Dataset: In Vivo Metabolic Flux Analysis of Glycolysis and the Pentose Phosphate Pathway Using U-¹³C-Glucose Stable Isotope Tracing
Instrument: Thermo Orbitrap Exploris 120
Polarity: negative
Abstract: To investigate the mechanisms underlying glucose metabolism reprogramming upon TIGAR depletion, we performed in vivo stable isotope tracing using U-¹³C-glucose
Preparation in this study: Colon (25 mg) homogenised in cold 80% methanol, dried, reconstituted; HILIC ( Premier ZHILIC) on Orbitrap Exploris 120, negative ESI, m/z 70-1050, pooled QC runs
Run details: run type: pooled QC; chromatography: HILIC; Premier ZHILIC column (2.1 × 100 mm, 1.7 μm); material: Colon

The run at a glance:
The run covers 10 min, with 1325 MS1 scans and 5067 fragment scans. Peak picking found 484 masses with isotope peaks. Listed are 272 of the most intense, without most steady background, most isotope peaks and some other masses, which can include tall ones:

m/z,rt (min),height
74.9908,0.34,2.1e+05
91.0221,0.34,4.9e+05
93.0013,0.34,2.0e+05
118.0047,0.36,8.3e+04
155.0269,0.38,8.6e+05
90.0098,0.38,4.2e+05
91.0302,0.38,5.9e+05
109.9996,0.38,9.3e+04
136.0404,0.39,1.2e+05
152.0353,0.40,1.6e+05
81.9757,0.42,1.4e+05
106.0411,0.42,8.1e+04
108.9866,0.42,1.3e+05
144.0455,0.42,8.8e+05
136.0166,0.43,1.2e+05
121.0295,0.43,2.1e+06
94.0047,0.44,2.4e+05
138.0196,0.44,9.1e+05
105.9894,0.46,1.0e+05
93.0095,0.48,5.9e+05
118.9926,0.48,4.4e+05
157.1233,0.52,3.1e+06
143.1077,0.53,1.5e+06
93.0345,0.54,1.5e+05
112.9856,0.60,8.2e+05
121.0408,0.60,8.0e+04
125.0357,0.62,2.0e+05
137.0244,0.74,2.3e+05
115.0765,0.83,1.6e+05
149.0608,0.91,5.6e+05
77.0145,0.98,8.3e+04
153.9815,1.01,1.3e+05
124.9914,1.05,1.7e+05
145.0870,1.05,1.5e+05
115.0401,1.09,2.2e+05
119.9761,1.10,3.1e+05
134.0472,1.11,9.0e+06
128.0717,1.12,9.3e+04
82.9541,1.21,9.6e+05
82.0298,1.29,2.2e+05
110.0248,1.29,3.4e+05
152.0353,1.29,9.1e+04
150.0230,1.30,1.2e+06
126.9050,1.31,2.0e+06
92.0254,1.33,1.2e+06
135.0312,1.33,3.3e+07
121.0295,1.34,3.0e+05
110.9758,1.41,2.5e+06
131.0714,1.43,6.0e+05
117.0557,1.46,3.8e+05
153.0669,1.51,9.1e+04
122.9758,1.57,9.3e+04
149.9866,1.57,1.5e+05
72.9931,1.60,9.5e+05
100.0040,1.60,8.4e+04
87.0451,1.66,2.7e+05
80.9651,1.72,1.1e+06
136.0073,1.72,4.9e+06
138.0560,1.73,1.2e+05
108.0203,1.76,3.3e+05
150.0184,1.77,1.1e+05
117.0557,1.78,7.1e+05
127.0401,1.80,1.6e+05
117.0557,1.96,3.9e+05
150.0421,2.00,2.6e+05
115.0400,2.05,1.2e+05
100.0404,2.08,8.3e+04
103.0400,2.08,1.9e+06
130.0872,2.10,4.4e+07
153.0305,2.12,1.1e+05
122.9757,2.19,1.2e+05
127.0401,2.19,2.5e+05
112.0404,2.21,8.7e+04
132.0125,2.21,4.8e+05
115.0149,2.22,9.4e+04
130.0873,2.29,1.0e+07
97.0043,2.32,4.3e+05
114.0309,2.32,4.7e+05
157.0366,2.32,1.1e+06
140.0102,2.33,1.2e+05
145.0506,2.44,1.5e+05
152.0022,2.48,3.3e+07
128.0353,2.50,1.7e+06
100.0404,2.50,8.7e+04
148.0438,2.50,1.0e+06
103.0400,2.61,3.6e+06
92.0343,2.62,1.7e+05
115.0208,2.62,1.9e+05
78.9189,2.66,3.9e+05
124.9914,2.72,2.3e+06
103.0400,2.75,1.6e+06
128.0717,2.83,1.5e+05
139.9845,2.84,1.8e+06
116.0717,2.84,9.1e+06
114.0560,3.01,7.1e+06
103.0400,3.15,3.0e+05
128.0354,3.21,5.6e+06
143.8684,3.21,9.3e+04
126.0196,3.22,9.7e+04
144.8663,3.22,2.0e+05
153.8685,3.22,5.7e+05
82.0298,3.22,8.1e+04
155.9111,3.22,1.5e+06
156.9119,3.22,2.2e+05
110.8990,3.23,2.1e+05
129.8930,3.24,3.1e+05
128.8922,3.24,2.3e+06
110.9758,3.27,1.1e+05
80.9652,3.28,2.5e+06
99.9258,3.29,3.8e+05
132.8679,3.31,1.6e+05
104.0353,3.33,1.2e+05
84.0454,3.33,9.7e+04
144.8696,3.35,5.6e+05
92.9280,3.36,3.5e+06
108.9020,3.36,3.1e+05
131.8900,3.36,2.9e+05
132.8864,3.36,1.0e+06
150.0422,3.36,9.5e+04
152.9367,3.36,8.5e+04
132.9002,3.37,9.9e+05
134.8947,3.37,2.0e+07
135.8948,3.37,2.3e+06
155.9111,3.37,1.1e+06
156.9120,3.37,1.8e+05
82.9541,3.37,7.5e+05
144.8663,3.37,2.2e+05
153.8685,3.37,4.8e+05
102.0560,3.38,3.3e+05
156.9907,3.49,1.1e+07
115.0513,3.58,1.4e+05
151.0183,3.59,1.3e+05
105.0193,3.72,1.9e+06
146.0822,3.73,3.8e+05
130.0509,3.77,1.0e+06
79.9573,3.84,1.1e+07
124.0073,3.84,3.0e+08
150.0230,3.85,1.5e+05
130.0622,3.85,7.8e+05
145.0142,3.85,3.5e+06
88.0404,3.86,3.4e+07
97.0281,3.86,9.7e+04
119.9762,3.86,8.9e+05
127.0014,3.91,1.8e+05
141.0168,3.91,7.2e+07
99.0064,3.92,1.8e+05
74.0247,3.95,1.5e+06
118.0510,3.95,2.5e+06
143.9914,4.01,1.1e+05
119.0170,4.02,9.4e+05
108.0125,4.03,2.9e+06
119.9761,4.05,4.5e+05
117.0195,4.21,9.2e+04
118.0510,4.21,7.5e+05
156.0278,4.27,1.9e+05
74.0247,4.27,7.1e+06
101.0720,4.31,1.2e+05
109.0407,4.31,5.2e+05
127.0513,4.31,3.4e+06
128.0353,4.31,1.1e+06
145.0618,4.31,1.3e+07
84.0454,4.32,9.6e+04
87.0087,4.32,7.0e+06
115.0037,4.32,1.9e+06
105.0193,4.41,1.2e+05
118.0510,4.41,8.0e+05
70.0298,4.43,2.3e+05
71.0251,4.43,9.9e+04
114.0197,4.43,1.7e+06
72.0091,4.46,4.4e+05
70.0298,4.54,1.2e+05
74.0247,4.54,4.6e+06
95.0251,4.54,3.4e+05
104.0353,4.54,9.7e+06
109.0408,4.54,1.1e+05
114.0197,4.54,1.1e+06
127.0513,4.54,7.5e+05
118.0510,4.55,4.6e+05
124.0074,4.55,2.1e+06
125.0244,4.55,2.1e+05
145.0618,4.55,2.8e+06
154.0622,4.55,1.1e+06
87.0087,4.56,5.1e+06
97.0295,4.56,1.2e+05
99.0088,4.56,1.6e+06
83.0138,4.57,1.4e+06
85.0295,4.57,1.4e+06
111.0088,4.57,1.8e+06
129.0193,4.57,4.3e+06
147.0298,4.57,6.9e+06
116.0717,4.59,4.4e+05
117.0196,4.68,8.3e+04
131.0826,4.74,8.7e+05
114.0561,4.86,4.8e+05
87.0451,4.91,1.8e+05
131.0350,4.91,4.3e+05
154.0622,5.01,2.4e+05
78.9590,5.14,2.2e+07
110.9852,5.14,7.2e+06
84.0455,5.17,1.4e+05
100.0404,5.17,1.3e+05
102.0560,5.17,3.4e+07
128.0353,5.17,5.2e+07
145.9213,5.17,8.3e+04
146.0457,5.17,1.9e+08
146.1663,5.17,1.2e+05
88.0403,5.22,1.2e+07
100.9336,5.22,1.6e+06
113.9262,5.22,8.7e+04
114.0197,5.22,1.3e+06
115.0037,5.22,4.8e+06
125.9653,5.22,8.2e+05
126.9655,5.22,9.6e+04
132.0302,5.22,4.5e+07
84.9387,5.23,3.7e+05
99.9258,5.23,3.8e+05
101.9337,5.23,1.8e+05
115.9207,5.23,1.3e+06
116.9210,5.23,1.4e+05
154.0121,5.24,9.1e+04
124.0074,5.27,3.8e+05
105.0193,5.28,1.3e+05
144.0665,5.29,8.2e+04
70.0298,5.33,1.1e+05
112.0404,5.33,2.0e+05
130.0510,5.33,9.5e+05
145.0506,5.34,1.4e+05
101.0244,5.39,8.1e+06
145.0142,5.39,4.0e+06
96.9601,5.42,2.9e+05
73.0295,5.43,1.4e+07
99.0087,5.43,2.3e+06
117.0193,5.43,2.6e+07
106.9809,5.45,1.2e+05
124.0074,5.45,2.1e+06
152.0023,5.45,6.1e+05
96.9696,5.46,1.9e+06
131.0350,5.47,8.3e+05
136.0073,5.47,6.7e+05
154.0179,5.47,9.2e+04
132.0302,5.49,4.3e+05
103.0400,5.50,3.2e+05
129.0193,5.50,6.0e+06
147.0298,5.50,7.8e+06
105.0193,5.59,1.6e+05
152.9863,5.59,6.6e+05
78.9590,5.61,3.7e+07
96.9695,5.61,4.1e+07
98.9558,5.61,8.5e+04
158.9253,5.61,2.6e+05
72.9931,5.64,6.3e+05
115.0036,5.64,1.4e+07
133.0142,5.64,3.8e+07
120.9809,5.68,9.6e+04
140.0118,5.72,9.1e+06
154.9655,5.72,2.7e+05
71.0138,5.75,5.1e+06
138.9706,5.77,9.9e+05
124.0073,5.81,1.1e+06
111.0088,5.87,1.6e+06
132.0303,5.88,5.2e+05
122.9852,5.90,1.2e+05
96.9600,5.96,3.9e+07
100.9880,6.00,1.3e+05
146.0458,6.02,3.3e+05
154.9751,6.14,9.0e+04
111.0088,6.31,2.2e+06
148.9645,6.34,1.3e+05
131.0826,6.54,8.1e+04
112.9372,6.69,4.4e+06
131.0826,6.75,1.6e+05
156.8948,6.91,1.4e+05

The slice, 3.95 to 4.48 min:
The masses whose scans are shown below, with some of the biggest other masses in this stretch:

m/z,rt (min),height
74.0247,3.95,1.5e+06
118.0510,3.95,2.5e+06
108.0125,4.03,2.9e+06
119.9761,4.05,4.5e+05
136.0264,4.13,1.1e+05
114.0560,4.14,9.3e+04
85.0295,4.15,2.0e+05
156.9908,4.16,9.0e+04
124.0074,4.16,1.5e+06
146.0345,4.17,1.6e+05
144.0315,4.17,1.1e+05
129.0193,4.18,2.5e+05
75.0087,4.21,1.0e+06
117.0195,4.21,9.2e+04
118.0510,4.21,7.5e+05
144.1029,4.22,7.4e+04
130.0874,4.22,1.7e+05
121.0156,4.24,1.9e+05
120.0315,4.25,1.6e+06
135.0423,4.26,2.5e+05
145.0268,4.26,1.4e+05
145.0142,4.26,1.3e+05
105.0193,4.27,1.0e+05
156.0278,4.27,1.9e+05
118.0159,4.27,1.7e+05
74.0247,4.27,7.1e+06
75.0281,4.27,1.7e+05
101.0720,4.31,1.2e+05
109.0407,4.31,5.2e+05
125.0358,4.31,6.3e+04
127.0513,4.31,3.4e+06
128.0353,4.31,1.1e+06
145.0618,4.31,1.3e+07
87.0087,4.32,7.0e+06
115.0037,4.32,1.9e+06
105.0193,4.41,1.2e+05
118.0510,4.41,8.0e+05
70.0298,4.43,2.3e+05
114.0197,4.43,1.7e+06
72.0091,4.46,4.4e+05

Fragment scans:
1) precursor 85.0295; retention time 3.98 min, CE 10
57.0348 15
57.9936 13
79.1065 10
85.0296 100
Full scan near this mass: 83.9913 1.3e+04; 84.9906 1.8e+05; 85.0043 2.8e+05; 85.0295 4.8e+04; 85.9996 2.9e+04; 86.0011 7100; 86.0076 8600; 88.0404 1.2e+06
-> Likely formula C4H6O2 ([M-H]-, ion C4H5O2-). The spectrum may be mixed.

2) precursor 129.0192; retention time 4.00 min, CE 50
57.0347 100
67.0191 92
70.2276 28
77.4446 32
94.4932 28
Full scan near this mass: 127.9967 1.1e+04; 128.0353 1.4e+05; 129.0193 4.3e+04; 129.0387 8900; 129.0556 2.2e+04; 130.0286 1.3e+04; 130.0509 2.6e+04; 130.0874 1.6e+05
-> Ion formula C5H5O4-; adduct and structure open.
Peaks:
57.0347 = C3H5O-
67.0191 = C4H3O-

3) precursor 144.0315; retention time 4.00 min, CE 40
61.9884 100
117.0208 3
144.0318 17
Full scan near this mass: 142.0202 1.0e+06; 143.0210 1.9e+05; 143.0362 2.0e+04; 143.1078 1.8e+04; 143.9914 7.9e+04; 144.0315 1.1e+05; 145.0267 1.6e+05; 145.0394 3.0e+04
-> Best ion formula, uncertain: C6H2N5-. Some main peaks are unassigned, so the spectrum may be mixed.

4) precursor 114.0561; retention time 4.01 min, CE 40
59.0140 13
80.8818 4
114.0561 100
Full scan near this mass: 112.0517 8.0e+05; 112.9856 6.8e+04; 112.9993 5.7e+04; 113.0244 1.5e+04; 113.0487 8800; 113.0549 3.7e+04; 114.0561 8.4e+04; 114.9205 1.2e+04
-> Likely formula C5H9NO2 ([M-H]-, ion C5H8NO2-). This scan alone may not settle the call.
Peaks:
59.0140 = C2H3O2-
114.0561 = C5H8NO2- (precursor)

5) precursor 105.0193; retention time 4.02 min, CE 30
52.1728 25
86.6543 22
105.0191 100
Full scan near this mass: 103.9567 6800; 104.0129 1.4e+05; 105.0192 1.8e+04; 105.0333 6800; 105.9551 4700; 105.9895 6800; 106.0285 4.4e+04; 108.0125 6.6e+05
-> Ion formula C3H5O4-; adduct and structure open. This scan alone may not settle the call.

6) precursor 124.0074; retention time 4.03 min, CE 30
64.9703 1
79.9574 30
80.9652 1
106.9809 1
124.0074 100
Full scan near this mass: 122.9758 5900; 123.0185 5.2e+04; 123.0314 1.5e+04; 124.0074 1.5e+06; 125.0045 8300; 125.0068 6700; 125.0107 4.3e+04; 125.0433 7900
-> Likely Taurine, NCCS(=O)(=O)O (C2H7NO3S, [M-H]-).
Ranked candidates for C2H7NO3S [M-H]-:
Taurine, NCCS(=O)(=O)O: 77%
other: 23%

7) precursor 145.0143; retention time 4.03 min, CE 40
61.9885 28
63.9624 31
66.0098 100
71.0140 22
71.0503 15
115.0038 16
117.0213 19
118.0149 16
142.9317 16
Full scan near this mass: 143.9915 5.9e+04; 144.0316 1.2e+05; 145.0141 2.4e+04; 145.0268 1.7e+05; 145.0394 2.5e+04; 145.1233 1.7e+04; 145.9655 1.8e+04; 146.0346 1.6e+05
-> Best ion formula, uncertain: C5H5O5-. The spectrum may be mixed.

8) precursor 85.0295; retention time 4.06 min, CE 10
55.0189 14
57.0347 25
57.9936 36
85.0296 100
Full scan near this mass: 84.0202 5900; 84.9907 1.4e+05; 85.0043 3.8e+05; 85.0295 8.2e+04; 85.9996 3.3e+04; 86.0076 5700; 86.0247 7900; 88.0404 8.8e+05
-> Likely formula C4H6O2 ([M-H]-, ion C4H5O2-). The spectrum may be mixed.
Peaks:
55.0189 = C3H3O-
57.0347 = C3H5O-
85.0296 = C4H5O2- (precursor)
Ranked candidates for C4H6O2 [M-H]-:
Methacrylic acid, C=C(C)C(=O)O: 31%
Crotonic acid, CC=CC(=O)O: 14%
other: 55%

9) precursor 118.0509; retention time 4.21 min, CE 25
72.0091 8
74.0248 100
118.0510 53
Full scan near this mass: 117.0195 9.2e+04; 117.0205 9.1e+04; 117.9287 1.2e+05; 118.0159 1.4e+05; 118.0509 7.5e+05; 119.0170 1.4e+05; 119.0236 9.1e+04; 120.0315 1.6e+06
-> Likely threonine, CC(O)C(N)C(=O)O (C4H9NO3, [M-H]-). Class: Carboxylic acids and derivatives.
Peaks:
72.0091 = C2H2NO2-
74.0248 = C2H4NO2- glycinate
118.0510 = C4H8NO3- (precursor)
Ranked candidates for C4H9NO3 [M-H]-:
threonine, CC(O)C(N)C(=O)O: 80%
1-amino-1,3-dihydroxybutan-2-one, CC(O)C(=O)C(N)O: 4%
other: 16%

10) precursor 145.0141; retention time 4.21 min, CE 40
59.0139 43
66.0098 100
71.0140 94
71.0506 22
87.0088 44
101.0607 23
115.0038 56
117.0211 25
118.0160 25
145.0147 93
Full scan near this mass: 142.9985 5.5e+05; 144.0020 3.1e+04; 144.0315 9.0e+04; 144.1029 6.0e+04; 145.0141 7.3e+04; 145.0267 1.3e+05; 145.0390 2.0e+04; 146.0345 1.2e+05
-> Ion formula C5H5O5-; adduct and structure open. The spectrum may be mixed.
Peaks:
59.0139 = C2H3O2-
71.0140 = C3H3O2-
87.0088 = C3H3O3-
115.0038 = C4H3O4-
145.0147 = C5H5O5- (precursor)

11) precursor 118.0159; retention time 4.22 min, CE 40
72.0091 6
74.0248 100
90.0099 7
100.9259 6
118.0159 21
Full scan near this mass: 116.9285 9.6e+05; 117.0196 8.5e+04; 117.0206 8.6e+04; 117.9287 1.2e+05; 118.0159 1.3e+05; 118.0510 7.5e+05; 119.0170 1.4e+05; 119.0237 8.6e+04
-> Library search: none. No confident formula. Low-mass fragments fit 74.0248 C2H4NO2-, 72.0091 C2H2NO2-. The spectrum may be mixed.

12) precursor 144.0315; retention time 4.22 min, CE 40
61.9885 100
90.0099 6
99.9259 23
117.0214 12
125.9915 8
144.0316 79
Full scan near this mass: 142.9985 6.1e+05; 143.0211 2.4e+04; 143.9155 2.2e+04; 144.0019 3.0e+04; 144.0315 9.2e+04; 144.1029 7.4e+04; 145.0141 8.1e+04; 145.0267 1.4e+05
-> Best ion formula, uncertain: C6H2N5-. The spectrum may be mixed.

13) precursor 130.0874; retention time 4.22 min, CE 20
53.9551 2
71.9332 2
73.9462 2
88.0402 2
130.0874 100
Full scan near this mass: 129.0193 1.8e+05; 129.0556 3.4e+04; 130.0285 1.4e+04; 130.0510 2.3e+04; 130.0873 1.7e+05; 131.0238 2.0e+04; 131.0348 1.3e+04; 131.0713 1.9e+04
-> Ion formula C6H12NO2-; adduct and structure open.

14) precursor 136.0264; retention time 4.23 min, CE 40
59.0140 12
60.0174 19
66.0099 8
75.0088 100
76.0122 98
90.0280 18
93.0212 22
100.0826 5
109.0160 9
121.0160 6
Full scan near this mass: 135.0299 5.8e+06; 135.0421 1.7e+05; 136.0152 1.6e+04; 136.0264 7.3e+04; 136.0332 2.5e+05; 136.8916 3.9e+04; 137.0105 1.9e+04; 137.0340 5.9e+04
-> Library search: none. No confident formula. Low-mass fragments fit 75.0088 C2H3O3-, 59.0140 C2H3O2-. The spectrum may be mixed.

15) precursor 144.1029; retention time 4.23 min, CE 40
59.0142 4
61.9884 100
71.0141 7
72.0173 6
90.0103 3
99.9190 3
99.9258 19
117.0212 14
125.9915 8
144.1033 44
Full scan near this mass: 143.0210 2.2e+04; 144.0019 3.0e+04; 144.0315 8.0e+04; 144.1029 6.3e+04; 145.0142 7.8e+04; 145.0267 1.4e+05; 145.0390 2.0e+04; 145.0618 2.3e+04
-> Best ion formula, uncertain: C7H14NO2-. The spectrum may be mixed.

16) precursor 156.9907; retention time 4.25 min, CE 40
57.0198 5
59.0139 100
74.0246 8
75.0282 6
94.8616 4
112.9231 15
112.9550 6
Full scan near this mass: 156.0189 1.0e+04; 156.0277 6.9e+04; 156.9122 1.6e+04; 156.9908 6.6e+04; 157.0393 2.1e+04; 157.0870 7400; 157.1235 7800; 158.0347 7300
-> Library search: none. No confident formula. Losses from the precursor: H3PO4 to 59.0139. Low-mass fragments fit 59.0139 C2H3O2-. The spectrum may be mixed.

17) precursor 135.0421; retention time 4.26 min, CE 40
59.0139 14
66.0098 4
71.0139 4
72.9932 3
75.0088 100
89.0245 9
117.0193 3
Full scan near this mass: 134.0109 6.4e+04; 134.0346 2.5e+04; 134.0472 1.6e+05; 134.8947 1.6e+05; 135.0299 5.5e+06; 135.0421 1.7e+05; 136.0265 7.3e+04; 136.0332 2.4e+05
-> Ion formula C4H3N6-; adduct and structure open. This scan alone may not settle the call. Some main peaks are unassigned, so the spectrum may be mixed. The spectrum may be mixed.

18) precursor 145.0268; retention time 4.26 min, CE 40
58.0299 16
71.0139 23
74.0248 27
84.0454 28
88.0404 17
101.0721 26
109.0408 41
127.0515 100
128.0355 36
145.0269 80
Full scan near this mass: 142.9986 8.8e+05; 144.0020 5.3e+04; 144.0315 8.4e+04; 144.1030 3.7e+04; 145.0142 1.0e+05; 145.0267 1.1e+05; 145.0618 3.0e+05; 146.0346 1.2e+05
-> Best ion formula, uncertain: C5HN6-. This scan alone may not settle the call. Some main peaks are unassigned, so the spectrum may be mixed. The spectrum may be mixed.

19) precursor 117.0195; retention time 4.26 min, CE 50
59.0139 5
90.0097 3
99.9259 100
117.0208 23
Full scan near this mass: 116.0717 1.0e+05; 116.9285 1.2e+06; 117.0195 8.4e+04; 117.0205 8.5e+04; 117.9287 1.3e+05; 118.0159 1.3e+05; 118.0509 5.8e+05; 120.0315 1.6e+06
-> Ion formula C4H5O4-; adduct and structure open. The spectrum may be mixed.

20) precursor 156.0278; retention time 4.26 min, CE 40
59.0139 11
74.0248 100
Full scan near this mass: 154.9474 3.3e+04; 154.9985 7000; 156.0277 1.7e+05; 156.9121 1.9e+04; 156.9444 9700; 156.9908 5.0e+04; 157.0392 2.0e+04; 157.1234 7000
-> Likely formula C3H7NO2 ([M-H+HCOONa]-, ion C4H7NNaO4-). Another ion of the same compound would help confirm this.
Peaks:
59.0139 = C2H3O2-
74.0248 = C2H4NO2-

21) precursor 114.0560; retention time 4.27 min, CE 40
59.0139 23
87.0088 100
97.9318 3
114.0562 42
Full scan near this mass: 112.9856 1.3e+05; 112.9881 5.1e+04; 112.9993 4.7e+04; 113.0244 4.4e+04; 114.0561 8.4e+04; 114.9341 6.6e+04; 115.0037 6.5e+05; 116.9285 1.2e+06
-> Likely formula C5H9NO2 ([M-H]-, ion C5H8NO2-). Some main peaks are unassigned, so the spectrum may be mixed.

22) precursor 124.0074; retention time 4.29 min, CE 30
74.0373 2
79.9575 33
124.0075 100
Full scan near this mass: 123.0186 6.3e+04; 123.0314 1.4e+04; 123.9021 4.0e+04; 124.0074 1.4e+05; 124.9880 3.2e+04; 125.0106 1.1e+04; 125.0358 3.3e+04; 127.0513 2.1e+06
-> Likely formula C2H7NO3S ([M-H]-, ion C2H6NO3S-). This scan alone may not settle the call.
Ranked candidates for C2H7NO3S [M-H]-:
Taurine, NCCS(=O)(=O)O: 27%
other: 73%

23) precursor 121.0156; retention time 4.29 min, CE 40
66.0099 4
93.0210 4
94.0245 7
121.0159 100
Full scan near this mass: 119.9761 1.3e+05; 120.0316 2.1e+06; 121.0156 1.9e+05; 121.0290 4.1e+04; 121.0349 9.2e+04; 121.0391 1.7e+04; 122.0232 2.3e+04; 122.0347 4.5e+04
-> Best ion formula, uncertain: C4HN4O-. This scan alone may not settle the call.

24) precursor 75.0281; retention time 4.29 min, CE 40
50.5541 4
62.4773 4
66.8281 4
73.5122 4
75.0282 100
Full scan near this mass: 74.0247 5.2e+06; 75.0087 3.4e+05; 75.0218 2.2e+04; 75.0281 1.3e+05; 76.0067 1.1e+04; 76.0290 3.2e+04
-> Best ion formula, uncertain: C2H4NO2-. The selected precursor is its M+1 isotope peak. The spectrum may be mixed.

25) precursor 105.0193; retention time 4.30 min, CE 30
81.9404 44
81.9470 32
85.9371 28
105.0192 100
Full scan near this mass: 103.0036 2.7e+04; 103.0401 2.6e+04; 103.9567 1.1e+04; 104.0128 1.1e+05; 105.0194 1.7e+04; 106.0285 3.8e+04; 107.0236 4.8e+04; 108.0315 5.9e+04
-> Best ion formula, uncertain: C3H5O4-. Some main peaks are unassigned, so the spectrum may be mixed.

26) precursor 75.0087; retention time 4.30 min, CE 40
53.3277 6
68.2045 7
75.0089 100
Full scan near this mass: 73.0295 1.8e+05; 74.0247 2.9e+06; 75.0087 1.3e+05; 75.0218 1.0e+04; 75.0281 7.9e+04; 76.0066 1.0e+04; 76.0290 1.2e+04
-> Best ion formula, uncertain: C2H3O3-. Possibly formed in the source.

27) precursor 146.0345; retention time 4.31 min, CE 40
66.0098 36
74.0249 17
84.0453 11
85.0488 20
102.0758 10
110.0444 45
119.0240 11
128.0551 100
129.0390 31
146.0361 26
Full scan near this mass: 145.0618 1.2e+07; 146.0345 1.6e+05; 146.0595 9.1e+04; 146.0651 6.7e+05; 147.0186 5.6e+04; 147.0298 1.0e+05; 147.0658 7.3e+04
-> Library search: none. No confident formula. Low-mass fragments fit 74.0249 C2H4NO2-. The spectrum may be mixed.

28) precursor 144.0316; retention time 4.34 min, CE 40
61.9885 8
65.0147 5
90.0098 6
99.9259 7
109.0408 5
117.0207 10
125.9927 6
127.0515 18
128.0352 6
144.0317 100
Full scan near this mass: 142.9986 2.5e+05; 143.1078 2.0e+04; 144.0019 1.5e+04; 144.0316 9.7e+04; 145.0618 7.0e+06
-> Ion formula C6H2N5-; adduct and structure open. This scan alone may not settle the call.

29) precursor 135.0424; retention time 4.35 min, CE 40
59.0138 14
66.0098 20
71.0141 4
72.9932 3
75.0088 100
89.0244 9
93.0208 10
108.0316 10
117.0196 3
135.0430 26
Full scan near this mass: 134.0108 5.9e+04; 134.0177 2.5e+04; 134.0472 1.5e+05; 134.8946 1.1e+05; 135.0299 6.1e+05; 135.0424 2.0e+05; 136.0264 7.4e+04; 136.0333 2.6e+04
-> Likely formula C4H4N6 ([M-H]-, ion C4H3N6-). The spectrum may be mixed.

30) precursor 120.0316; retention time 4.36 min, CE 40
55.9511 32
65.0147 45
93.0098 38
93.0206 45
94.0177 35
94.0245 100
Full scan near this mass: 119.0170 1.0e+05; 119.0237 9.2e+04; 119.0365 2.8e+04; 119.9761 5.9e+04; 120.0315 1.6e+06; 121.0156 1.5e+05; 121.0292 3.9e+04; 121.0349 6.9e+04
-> Ion formula C4H2N5-; adduct and structure open. Some main peaks are unassigned, so the spectrum may be mixed.

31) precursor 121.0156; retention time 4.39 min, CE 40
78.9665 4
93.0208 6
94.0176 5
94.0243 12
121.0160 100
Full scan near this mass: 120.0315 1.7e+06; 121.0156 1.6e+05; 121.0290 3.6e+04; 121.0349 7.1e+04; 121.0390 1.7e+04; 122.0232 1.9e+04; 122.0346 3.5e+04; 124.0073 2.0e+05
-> Best ion formula, uncertain: C4HN4O-. This scan alone may not settle the call.

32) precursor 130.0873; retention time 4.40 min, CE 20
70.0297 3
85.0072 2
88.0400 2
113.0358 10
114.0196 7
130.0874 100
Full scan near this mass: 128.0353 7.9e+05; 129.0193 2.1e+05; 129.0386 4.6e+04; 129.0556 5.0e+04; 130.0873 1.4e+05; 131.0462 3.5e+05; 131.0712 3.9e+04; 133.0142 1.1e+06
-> Ion formula C6H12NO2-; adduct and structure open.

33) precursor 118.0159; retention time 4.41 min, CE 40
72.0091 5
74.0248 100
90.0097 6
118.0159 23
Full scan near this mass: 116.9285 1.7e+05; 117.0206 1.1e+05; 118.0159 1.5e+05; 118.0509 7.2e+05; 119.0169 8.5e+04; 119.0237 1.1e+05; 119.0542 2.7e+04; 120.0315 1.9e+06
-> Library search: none. No confident formula. Low-mass fragments fit 74.0248 C2H4NO2-, 72.0091 C2H2NO2-. The spectrum may be mixed.

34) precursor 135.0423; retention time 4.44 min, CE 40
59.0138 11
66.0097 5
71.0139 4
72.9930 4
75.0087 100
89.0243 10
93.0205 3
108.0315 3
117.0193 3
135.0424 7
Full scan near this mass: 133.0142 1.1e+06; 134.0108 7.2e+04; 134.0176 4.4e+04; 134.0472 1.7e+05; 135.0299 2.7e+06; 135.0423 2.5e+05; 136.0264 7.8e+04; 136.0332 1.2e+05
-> Likely formula C4H4N6 ([M-H]-, ion C4H3N6-). Some main peaks are unassigned, so the spectrum may be mixed. The spectrum may be mixed.

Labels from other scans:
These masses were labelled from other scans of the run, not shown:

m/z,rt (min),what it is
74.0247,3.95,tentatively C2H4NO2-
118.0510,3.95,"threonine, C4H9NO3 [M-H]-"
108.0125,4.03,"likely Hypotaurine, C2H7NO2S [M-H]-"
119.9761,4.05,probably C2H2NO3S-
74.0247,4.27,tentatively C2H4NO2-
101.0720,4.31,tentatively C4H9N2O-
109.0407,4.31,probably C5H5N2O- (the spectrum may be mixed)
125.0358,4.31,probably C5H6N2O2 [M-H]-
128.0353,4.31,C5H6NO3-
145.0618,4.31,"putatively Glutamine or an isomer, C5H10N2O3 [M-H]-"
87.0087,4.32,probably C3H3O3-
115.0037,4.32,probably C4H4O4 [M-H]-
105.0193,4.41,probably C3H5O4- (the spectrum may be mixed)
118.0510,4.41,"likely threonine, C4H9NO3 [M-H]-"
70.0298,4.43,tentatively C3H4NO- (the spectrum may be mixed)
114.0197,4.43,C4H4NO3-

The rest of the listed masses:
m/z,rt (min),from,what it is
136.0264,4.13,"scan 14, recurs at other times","unknown (perhaps background, or a peak's tail)"
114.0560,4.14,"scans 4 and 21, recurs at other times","probably C5H9NO2 [M-H]- (perhaps background, or a peak's tail)"
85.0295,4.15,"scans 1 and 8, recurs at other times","probably C4H6O2 [M-H]- (the spectrum may be mixed) (perhaps background, or a peak's tail)"
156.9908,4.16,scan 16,unknown
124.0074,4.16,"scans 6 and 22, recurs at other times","likely Taurine, C2H7NO3S [M-H]- (perhaps background, or a peak's tail)"
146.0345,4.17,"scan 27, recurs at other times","unknown (perhaps background, or a peak's tail)"
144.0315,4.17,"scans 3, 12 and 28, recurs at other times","tentatively C6H2N5- (the spectrum may be mixed) (perhaps background, or a peak's tail)"
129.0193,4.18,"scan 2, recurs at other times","C5H5O4- (perhaps background, or a peak's tail)"
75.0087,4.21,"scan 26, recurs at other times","tentatively C2H3O3- (perhaps background, or a peak's tail)"
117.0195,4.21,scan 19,probably C4H5O4- (the spectrum may be mixed)
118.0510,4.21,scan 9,"likely threonine, C4H9NO3 [M-H]-"
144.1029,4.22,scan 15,tentatively C7H14NO2- (the spectrum may be mixed)
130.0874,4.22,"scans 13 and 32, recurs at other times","probably C6H12NO2- (perhaps background, or a peak's tail)"
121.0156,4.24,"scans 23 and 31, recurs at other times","tentatively C4HN4O- (perhaps background, or a peak's tail)"
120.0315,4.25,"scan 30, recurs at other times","probably C4H2N5- (the spectrum may be mixed) (perhaps background, or a peak's tail)"
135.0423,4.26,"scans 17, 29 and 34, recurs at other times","probably C4H4N6 [M-H]- (the spectrum may be mixed) (perhaps background, or a peak's tail)"
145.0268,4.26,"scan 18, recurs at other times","tentatively C5HN6- (the spectrum may be mixed) (perhaps background, or a peak's tail)"
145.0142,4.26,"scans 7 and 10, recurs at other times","tentatively C5H5O5- (the spectrum may be mixed) (perhaps background, or a peak's tail)"
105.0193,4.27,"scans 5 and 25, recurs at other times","probably C3H5O4- (perhaps background, or a peak's tail)"
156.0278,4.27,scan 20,probably C3H7NO2 [M-H+HCOONa]-
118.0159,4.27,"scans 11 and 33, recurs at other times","unknown (perhaps background, or a peak's tail)"
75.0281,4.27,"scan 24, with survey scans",probably an isotope peak of 74.0247
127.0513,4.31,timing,probably [M-H-H2O]- of the molecule that gives 145.0618 (putatively Glutamine or an isomer)
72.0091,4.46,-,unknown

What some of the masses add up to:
- At 4.31 min, 2 masses probably come from one molecule, putatively Glutamine or an isomer (C5H10N2O3): 145.0618 [M-H]- and 127.0513 [M-H-H2O]-.